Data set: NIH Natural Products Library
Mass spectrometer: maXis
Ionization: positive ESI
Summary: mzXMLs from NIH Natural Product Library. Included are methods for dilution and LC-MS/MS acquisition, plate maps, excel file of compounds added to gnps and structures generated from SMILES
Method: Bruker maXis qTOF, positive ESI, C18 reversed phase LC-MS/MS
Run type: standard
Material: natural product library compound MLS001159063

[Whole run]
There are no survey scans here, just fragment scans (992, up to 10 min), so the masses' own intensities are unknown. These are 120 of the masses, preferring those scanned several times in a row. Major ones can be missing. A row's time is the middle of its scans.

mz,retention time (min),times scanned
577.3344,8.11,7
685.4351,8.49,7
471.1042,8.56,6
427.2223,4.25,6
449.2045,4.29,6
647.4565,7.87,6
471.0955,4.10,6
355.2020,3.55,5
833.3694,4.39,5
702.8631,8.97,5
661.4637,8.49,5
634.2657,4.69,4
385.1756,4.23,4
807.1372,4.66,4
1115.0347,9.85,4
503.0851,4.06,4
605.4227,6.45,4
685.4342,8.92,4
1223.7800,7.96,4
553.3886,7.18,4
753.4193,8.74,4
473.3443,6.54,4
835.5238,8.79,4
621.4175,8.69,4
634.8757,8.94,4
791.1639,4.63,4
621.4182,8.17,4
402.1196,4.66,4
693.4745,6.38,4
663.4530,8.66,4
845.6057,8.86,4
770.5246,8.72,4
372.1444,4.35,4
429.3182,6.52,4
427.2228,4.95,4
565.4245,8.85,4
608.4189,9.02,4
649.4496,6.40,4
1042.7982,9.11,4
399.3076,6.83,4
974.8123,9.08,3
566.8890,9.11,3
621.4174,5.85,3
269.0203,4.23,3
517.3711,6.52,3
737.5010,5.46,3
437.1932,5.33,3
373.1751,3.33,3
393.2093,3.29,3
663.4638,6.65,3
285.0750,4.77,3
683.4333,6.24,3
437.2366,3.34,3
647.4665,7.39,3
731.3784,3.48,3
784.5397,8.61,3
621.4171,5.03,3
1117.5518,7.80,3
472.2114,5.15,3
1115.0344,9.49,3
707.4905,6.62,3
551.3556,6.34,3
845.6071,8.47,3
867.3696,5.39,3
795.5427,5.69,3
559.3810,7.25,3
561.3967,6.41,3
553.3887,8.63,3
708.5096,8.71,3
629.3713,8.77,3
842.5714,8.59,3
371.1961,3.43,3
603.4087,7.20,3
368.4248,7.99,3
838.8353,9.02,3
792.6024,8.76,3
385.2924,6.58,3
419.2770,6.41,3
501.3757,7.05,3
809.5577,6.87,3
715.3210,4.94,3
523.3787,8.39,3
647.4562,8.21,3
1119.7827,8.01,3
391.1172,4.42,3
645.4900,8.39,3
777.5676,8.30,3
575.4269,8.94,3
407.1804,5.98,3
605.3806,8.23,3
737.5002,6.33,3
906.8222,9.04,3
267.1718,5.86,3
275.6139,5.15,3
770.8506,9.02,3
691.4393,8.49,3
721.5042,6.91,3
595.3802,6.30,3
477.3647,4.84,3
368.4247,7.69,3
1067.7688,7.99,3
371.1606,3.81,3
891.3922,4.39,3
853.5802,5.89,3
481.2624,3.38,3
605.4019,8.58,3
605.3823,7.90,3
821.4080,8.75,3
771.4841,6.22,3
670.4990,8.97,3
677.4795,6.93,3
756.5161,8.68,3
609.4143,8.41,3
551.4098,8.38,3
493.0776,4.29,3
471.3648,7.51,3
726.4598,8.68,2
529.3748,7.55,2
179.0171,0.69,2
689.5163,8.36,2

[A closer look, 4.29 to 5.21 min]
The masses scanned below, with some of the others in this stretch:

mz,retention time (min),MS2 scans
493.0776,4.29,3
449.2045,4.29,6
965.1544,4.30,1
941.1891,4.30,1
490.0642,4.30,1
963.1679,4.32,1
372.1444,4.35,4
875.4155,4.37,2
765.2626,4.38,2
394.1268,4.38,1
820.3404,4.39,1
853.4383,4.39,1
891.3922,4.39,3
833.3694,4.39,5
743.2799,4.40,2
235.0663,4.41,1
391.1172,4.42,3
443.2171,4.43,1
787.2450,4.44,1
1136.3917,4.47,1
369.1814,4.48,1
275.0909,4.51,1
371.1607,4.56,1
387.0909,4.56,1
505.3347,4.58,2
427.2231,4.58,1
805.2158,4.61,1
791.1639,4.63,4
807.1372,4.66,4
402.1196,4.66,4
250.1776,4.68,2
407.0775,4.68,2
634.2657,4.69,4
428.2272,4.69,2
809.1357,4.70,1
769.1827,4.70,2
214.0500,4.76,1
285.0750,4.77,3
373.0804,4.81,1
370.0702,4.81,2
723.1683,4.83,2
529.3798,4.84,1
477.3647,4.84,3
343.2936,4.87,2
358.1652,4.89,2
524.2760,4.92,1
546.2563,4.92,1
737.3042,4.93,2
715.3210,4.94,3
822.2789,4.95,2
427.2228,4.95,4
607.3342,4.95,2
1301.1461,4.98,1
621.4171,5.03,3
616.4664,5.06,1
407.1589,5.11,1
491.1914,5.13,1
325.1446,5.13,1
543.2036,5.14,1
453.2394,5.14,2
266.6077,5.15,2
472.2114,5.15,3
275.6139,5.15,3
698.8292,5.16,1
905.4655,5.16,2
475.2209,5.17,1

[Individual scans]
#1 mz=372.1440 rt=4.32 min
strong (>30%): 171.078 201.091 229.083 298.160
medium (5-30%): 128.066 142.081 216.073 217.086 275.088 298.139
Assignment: The ion is C20H22NO6+.

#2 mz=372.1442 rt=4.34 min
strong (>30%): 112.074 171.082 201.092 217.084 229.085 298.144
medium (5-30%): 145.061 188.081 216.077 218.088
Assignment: The ion is C20H22NO6+.
Peak formulas, by exact mass: 112.074 = C6H10NO+; 171.082 = C12H11O+; 201.092 = C13H13O2+ (loss of C7H9NO4); 217.084 = C13H13O3+ (loss of C7H9NO3); 229.085 = C14H13O3+ (loss of C6H9NO3); 298.144 = C18H20NO3+ (loss of C2H2O3)

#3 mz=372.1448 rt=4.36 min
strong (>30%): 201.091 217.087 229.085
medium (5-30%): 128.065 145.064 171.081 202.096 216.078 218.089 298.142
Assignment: The ion is C20H22NO6+.
Peak formulas, by exact mass: 145.064 = C10H9O+; 171.081 = C12H11O+; 201.091 = C13H13O2+ (loss of C7H9NO4); 217.087 = C13H13O3+ (loss of C7H9NO3); 229.085 = C14H13O3+ (loss of C6H9NO3)

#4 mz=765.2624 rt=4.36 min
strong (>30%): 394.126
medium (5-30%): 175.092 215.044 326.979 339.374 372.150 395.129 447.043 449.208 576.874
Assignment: Tentatively Cc1c(OCC(=O)N2CCCC2C(=O)O)ccc2c3c(c(=O)oc12)CCC3 or a related isomer (C20H21NO6, [2M+Na]+). This ion alone may not settle the call.
Peak formulas, by exact mass: 372.150 = C13H26NO11+

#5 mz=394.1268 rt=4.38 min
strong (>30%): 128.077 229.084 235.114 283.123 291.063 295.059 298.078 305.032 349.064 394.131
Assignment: Appears at about the same time as scan 4, and together they fit one molecule, C20H21NO6, as [2M+Na]+ there and [M+Na]+ here. The ion is then C20H21NNaO6+.
Peak formulas, by exact mass: 235.114 = C17H15O+ (loss of C3H6NNaO5); 394.131 = C20H21NNaO6+ precursor

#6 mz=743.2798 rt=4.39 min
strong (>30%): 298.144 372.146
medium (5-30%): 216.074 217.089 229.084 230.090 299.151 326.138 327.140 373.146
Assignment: Appears at about the same time as scan 4, and together they fit one molecule, C20H21NO6, as [2M+Na]+ there and [2M+H]+ here. That would make the ion C40H43N2O12+.
Peak formulas, by exact mass: 298.144 = C18H20NO3+; 299.151 = C15H23O6+; 326.138 = C19H20NO4+; 372.146 = C20H22NO6+

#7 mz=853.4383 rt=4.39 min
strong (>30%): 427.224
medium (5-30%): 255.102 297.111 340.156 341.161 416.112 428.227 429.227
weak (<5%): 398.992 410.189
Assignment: Likely Cc1oc2c(C)c3oc(=O)c(CCC(=O)NCCN4CCOCC4)c(C)c3cc2c1C or a close isomer (C24H30N2O5, [2M+H]+). This ion alone may not settle the call.
Peak formulas, by exact mass: 255.102 = C16H15O3+; 340.156 = C20H22NO4+

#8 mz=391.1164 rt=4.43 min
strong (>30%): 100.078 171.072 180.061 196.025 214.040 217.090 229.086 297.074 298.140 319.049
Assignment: Small ions: 100.078 C5H10NO+. Formula candidates: C15H23N2O8S+, score 0.29; C14H24N4O5PS+, score 0.10.

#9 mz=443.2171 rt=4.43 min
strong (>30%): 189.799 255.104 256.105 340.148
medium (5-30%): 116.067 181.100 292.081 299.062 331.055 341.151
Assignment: Ion formula probably C24H31N2O6+. This scan alone may not settle the call. Much of the strong signal is not assigned to this ion.

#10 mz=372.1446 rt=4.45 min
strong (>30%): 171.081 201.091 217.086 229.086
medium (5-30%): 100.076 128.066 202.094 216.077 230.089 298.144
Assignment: Elutes with scan 4, and together they fit one molecule, C20H21NO6, as [2M+Na]+ there and [M+H]+ here. The ion is then C20H22NO6+.
Peak formulas, by exact mass: 100.076 = C5H10NO+; 171.081 = C12H11O+; 201.091 = C13H13O2+ (loss of C7H9NO4); 217.086 = C13H13O3+ (loss of C7H9NO3); 229.086 = C14H13O3+ (loss of C6H9NO3); 298.144 = C18H20NO3+ (loss of C2H2O3)

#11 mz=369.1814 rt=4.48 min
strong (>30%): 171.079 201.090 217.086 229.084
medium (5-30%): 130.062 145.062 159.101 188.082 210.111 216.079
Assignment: Ion C21H25N2O4+, likely [M+H]+ of C21H24N2O4; structure open.
Peak formulas, by exact mass: 145.062 = C5H9N2O3+; 159.101 = C8H15O3+; 171.079 = C7H11N2O3+ (loss of C14H14O); 201.090 = C13H13O2+ (loss of C8H12N2O2); 210.111 = C11H16NO3+ (loss of C10H9NO); 217.086 = C13H13O3+ (loss of C8H12N2O); 229.084 = C14H13O3+ (loss of C7H12N2O)

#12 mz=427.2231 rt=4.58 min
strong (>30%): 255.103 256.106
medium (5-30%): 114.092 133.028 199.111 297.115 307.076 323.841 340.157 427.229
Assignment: C24H30N2O5, [M+H]+: Cc1oc2c(C)c3oc(=O)c(CCC(=O)NCCN4CCOCC4)c(C)c3cc2c1C or an isomer (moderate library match).
Peak formulas, by exact mass: 114.092 = C6H12NO+; 199.111 = C14H15O+; 255.103 = C16H15O3+ (loss of C8H16N2O2); 297.115 = C18H17O4+ (loss of C6H14N2O); 340.157 = C20H22NO4+ (loss of C4H9NO)

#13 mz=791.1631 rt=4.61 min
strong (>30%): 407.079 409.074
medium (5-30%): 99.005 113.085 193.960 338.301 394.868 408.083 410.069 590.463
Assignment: Ion formula probably C40H34Cl2N4NaO8+. This ion alone may not settle the call.
Peak formulas, by exact mass: 99.005 = C2H4NaO3+

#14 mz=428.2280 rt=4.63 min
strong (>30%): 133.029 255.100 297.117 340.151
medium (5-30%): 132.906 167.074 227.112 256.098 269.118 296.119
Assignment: Likely Cc1oc2c(C)c3oc(=O)c(CCC(=O)NCCN4CCOCC4)c(C)c3cc2c1C (C24H30N2O5, [M+H]+). The selected precursor is its M+1 isotope peak.

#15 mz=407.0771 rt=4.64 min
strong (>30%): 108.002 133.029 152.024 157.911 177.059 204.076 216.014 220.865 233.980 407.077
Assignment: Ion formula probably C20H17ClN2NaO4+. This ion alone may not settle the call.
Peak formulas, by exact mass: 133.029 = C8H5O2+; 152.024 = C6H8ClNNa+; 407.077 = C20H17ClN2NaO4+ precursor

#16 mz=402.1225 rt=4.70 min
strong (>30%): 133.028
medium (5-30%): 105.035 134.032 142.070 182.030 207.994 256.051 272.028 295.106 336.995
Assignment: Ion formula probably C20H21ClN3O4+.
Peak formulas, by exact mass: 105.035 = C7H5O+; 133.028 = C8H5O2+; 295.106 = C17H15N2O3+ (loss of C3H6ClNO)

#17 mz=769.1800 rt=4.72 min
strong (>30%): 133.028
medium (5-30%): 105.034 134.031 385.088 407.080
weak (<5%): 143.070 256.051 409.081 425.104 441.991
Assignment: Ion formula probably C40H35Cl2N4O8+. This ion alone may not settle the call.
Peak formulas, by exact mass: 105.034 = C7H5O+; 143.070 = C7H11O3+

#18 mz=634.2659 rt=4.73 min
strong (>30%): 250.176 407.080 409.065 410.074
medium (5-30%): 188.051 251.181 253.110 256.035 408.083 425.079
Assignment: Formula candidates: C28H44NO15+, score 0.13.

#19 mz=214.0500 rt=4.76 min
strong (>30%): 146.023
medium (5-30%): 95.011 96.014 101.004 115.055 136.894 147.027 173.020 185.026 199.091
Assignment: Ion formula probably C12H8NO3+.
Peak formulas, by exact mass: 115.055 = C9H7+ (loss of C3HNO3)
Possible structures (probability): 0.24 2-hydroxybenzo[de]isoquinoline-1,3-dione, O=C1c2cccc3cccc(c23)C(=O)N1O as [M+H]+; 0.08 2-(furan-2-yl)-3,1-benzoxazin-4-one, O=c1oc(-c2ccco2)nc2ccccc12 as [M+H]+; 0.06 2-(furan-2-carbonylamino)benzoic acid, O=C(Nc1ccccc1C(=O)O)c1ccco1 as [M+H-H2O]+; 0.62 not listed

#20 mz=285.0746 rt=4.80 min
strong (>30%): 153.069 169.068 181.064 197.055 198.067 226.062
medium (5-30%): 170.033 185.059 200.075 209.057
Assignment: The ion is C16H13O5+.
Peak formulas, by exact mass: 153.069 = C12H9+ (loss of C4H4O5); 181.064 = C13H9O+ (loss of C3H4O4); 185.059 = C12H9O2+ (loss of C4H4O3)

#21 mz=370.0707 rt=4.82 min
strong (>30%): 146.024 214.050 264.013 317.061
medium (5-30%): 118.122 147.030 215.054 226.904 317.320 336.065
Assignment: Small ions: 118.122 C6H16NO+. Formula candidates: C14H16N3O7S+, score 0.29.

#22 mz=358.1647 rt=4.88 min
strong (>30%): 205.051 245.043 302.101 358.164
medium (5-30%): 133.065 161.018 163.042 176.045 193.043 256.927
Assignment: The ion is C20H24NO5+.

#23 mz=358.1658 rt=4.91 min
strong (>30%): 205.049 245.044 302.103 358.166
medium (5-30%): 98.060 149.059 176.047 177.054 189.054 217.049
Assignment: C20H23NO5, [M+H]+, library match (level 2). SMILES Cc1cc(=O)oc2c3c(cc(OCC(=O)NC4CC4)c12)OC(C)(C)CC3 Regioisomers cannot be ruled out by MS2.
Peak formulas, by exact mass: 98.060 = C5H8NO+; 149.059 = C9H9O2+; 177.054 = C10H9O3+ (loss of C10H15NO2); 189.054 = C11H9O3+ (loss of C9H15NO2); 205.049 = C11H9O4+ (loss of C9H15NO); 217.049 = C12H9O4+ (loss of C8H15NO); 245.044 = C13H9O5+ (loss of C7H15N); 302.103 = C16H16NO5+ (loss of C4H8); 358.166 = C20H24NO5+ precursor

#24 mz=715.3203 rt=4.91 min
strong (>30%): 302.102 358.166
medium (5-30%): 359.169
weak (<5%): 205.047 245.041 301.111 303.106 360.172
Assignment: Comes out with scan 23, and together they fit one molecule, C20H23NO5, as [M+H]+ there and [2M+H]+ here. So this ion is probably C40H47N2O10+.
Peak formulas, by exact mass: 205.047 = C6H9N2O6+; 302.102 = C16H16NO5+; 358.166 = C20H24NO5+

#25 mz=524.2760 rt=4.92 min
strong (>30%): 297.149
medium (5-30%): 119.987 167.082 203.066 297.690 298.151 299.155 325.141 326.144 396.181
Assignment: Ion formula probably C29H38N3O6+.
Peak formulas, by exact mass: 167.082 = C8H11N2O2+; 203.066 = C7H11N2O5+; 396.181 = C23H26NO5+ (loss of C6H12N2O)

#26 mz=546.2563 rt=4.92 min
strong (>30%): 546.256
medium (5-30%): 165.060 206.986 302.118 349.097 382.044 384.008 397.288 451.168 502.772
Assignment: Ion formula probably C29H37N3NaO6+. This ion alone may not settle the call.

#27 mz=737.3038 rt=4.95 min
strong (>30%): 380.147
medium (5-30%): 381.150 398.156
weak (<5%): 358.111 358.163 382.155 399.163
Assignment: Appears at about the same time as scan 23, and the two masses fit one molecule, C20H23NO5, as [M+H]+ there and [2M+Na]+ here. [2M+Na]+ of C20H23NO5; best candidate, uncertain: Cc1cc(=O)oc2c3c(cc(OCC(=O)NC4CC4)c12)OC(C)(C)CC3. This ion alone may not settle the call.

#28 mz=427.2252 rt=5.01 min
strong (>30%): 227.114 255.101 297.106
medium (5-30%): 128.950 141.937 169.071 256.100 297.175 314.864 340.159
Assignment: Tentatively Cc1oc2c(C)c3oc(=O)c(CCC(=O)NCCN4CCOCC4)c(C)c3cc2c1C or a related isomer (C24H30N2O5, [M+H]+).
Peak formulas, by exact mass: 255.101 = C16H15O3+ (loss of C8H16N2O2); 256.100 = C15H14NO3+ (loss of C9H17NO2)
Possible structures for C24H30N2O5 [M+H]+ (probability): 0.35 Cc1oc2c(C)c3oc(=O)c(CCC(=O)NCCN4CCOCC4)c(C)c3cc2c1C; 0.03 Cc1oc2c(c(C)cc3oc(=O)c(CC(=O)NCCCN4CCOCC4)c(C)c32)c1C; 0.62 not listed

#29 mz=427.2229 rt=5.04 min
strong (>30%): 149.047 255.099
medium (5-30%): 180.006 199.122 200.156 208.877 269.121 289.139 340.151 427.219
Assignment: Tentatively Cc1oc2c(C)c3oc(=O)c(CCC(=O)NCCN4CCOCC4)c(C)c3cc2c1C or a related isomer (C24H30N2O5, [M+H]+).
Peak formulas, by exact mass: 199.122 = C13H15N2+; 269.121 = C17H17O3+ (loss of C7H14N2O2); 427.219 = C24H31N2O5+ precursor
Possible structures for C24H30N2O5 [M+H]+ (probability): 0.38 Cc1oc2c(C)c3oc(=O)c(CCC(=O)NCCN4CCOCC4)c(C)c3cc2c1C; 0.05 Cc1oc2c(c(C)cc3oc(=O)c(CC(=O)NCCCN4CCOCC4)c(C)c32)c1C; 0.57 not listed

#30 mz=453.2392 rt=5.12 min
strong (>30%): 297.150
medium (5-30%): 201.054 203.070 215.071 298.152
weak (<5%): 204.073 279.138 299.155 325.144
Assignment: [M+H]+ of C26H32N2O5; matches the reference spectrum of c1c2c(cc3oc(=O)c(CC(=O)N4CCC(C(N)=O)CC4)c(C)c13)OC1(CCCCC1)CC2.
Peak formulas, by exact mass: 201.054 = C12H9O3+; 203.070 = C12H11O3+; 215.071 = C13H11O3+; 297.150 = C19H21O3+ (loss of C7H12N2O2); 325.144 = C20H21O4+ (loss of C6H12N2O)

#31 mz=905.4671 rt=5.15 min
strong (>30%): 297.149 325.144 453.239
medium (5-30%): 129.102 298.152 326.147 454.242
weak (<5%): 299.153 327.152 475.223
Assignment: Elutes with scan 30, and together they fit one molecule, C26H32N2O5, as [M+H]+ there and [2M+H]+ here. So this ion is probably C52H65N4O10+.
Peak formulas, by exact mass: 129.102 = C6H13N2O+; 297.149 = C19H21O3+

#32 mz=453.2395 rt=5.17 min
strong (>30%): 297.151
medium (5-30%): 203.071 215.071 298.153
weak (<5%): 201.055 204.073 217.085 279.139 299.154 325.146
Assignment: [M+H]+ of C26H32N2O5; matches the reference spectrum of Cc1c(CC(=O)N2CCC(C(N)=O)CC2)c(=O)oc2cc3c(cc12)CCC1(CCCCC1)O3.
Peak formulas, by exact mass: 201.055 = C12H9O3+; 203.071 = C12H11O3+; 215.071 = C13H11O3+; 217.085 = C13H13O3+; 279.139 = C19H19O2+ (loss of C7H14N2O3); 297.151 = C19H21O3+ (loss of C7H12N2O2); 325.146 = C20H21O4+ (loss of C6H12N2O)

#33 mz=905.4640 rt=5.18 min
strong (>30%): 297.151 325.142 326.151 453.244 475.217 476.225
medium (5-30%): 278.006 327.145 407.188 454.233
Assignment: Elutes with scan 30, and together they fit one molecule, C26H32N2O5, as [M+H]+ there and [2M+H]+ here. So this ion is probably C52H65N4O10+.
Peak formulas, by exact mass: 297.151 = C19H21O3+

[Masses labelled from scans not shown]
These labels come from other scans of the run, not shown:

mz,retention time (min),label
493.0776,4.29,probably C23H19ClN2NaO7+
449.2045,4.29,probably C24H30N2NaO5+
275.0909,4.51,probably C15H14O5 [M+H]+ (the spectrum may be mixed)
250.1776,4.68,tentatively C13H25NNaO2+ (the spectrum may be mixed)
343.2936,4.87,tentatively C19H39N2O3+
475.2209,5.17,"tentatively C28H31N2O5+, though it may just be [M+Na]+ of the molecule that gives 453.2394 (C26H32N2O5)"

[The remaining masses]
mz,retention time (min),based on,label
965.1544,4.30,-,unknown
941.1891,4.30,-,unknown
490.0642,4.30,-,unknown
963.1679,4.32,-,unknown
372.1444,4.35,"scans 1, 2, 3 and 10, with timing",probably [M+H]+ of the molecule that gives 765.2626 (C20H21NO6)
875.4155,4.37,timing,probably [2M+Na]+ of the molecule that gives 853.4383 (C24H30N2O5)
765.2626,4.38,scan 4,"tentatively Cc1c(OCC(=O)N2CCCC2C(=O)O)ccc2c3c(c(=O)oc12)CCC3 or an isomer, C20H21NO6 [2M+Na]+"
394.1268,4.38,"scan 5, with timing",probably [M+Na]+ of the molecule that gives 765.2626 (C20H21NO6)
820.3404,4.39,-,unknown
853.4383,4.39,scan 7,"likely Cc1oc2c(C)c3oc(=O)c(CCC(=O)NCCN4CCOCC4)c(C)c3cc2c1C or an isomer, C24H30N2O5 [2M+H]+"
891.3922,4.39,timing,probably [2M+K]+ of the molecule that gives 853.4383 (C24H30N2O5)
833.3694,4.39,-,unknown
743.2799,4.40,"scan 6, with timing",probably [2M+H]+ of the molecule that gives 765.2626 (C20H21NO6)
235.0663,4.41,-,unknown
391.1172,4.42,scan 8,unknown
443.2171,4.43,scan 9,tentatively C24H31N2O6+ (the spectrum may be mixed)
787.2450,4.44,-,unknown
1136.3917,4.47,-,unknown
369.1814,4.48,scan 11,probably C21H24N2O4 [M+H]+
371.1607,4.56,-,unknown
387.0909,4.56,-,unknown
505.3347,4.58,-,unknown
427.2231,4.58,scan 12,"tentatively Cc1oc2c(C)c3oc(=O)c(CCC(=O)NCCN4CCOCC4)c(C)c3cc2c1C or an isomer, C24H30N2O5 [M+H]+"
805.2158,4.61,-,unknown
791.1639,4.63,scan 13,tentatively C40H34Cl2N4NaO8+
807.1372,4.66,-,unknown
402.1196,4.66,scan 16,tentatively C20H21ClN3O4+
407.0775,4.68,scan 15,tentatively C20H17ClN2NaO4+
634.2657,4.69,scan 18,unknown
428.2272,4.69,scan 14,perhaps an isotope peak of C24H31N2O5+
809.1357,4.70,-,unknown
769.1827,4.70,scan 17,tentatively C40H35Cl2N4O8+
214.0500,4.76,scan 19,tentatively C12H8NO3+
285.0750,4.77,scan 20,C16H13O5+
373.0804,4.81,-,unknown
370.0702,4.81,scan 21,unknown
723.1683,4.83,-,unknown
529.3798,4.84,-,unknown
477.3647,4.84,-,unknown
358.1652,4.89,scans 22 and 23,"putatively Cc1cc(=O)oc2c3c(cc(OCC(=O)NC4CC4)c12)OC(C)(C)CC3, C20H23NO5 [M+H]+"
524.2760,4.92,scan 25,tentatively C29H38N3O6+
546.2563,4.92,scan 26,tentatively C29H37N3NaO6+
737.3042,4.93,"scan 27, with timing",probably [2M+Na]+ of the molecule that gives 358.1652 (C20H23NO5)
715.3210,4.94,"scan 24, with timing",probably [2M+H]+ of the molecule that gives 358.1652 (C20H23NO5)
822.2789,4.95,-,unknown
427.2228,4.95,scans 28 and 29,"tentatively Cc1oc2c(C)c3oc(=O)c(CCC(=O)NCCN4CCOCC4)c(C)c3cc2c1C or an isomer, C24H30N2O5 [M+H]+"
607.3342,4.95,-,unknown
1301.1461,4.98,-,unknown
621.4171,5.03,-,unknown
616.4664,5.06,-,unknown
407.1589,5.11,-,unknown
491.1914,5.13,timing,probably [M+K]+ of the molecule that gives 453.2394 (C26H32N2O5)
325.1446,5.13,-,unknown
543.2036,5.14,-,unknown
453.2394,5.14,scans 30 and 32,"putatively Cc1c(CC(=O)N2CCC(C(N)=O)CC2)c(=O)oc2cc3c(cc12)CCC1(CCCCC1)O3, C26H32N2O5 [M+H]+"
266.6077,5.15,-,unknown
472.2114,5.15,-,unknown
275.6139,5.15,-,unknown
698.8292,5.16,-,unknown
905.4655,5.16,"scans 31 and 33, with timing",probably [2M+H]+ of the molecule that gives 453.2394 (C26H32N2O5)

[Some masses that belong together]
- At 4.38 min, 4 masses probably come from one molecule, tentatively Cc1c(OCC(=O)N2CCCC2C(=O)O)ccc2c3c(c(=O)oc12)CCC3 or an isomer (C20H21NO6): 765.2626 [2M+Na]+, 372.1444 [M+H]+, 394.1268 [M+Na]+ and 743.2799 [2M+H]+.
- At 4.39 min, 3 masses probably come from one molecule, likely Cc1oc2c(C)c3oc(=O)c(CCC(=O)NCCN4CCOCC4)c(C)c3cc2c1C or an isomer (C24H30N2O5): 853.4383 [2M+H]+, 875.4155 [2M+Na]+ and 891.3922 [2M+K]+.
- At 4.89 min, 3 masses probably come from one molecule, putatively Cc1cc(=O)oc2c3c(cc(OCC(=O)NC4CC4)c12)OC(C)(C)CC3 (C20H23NO5): 358.1652 [M+H]+, 715.3210 [2M+H]+ and 737.3042 [2M+Na]+.
- At 5.14 min, 3 masses probably come from one molecule, putatively Cc1c(CC(=O)N2CCC(C(N)=O)CC2)c(=O)oc2cc3c(cc12)CCC1(CCCCC1)O3 (C26H32N2O5): 453.2394 [M+H]+, 491.1914 [M+K]+ and 905.4655 [2M+H]+.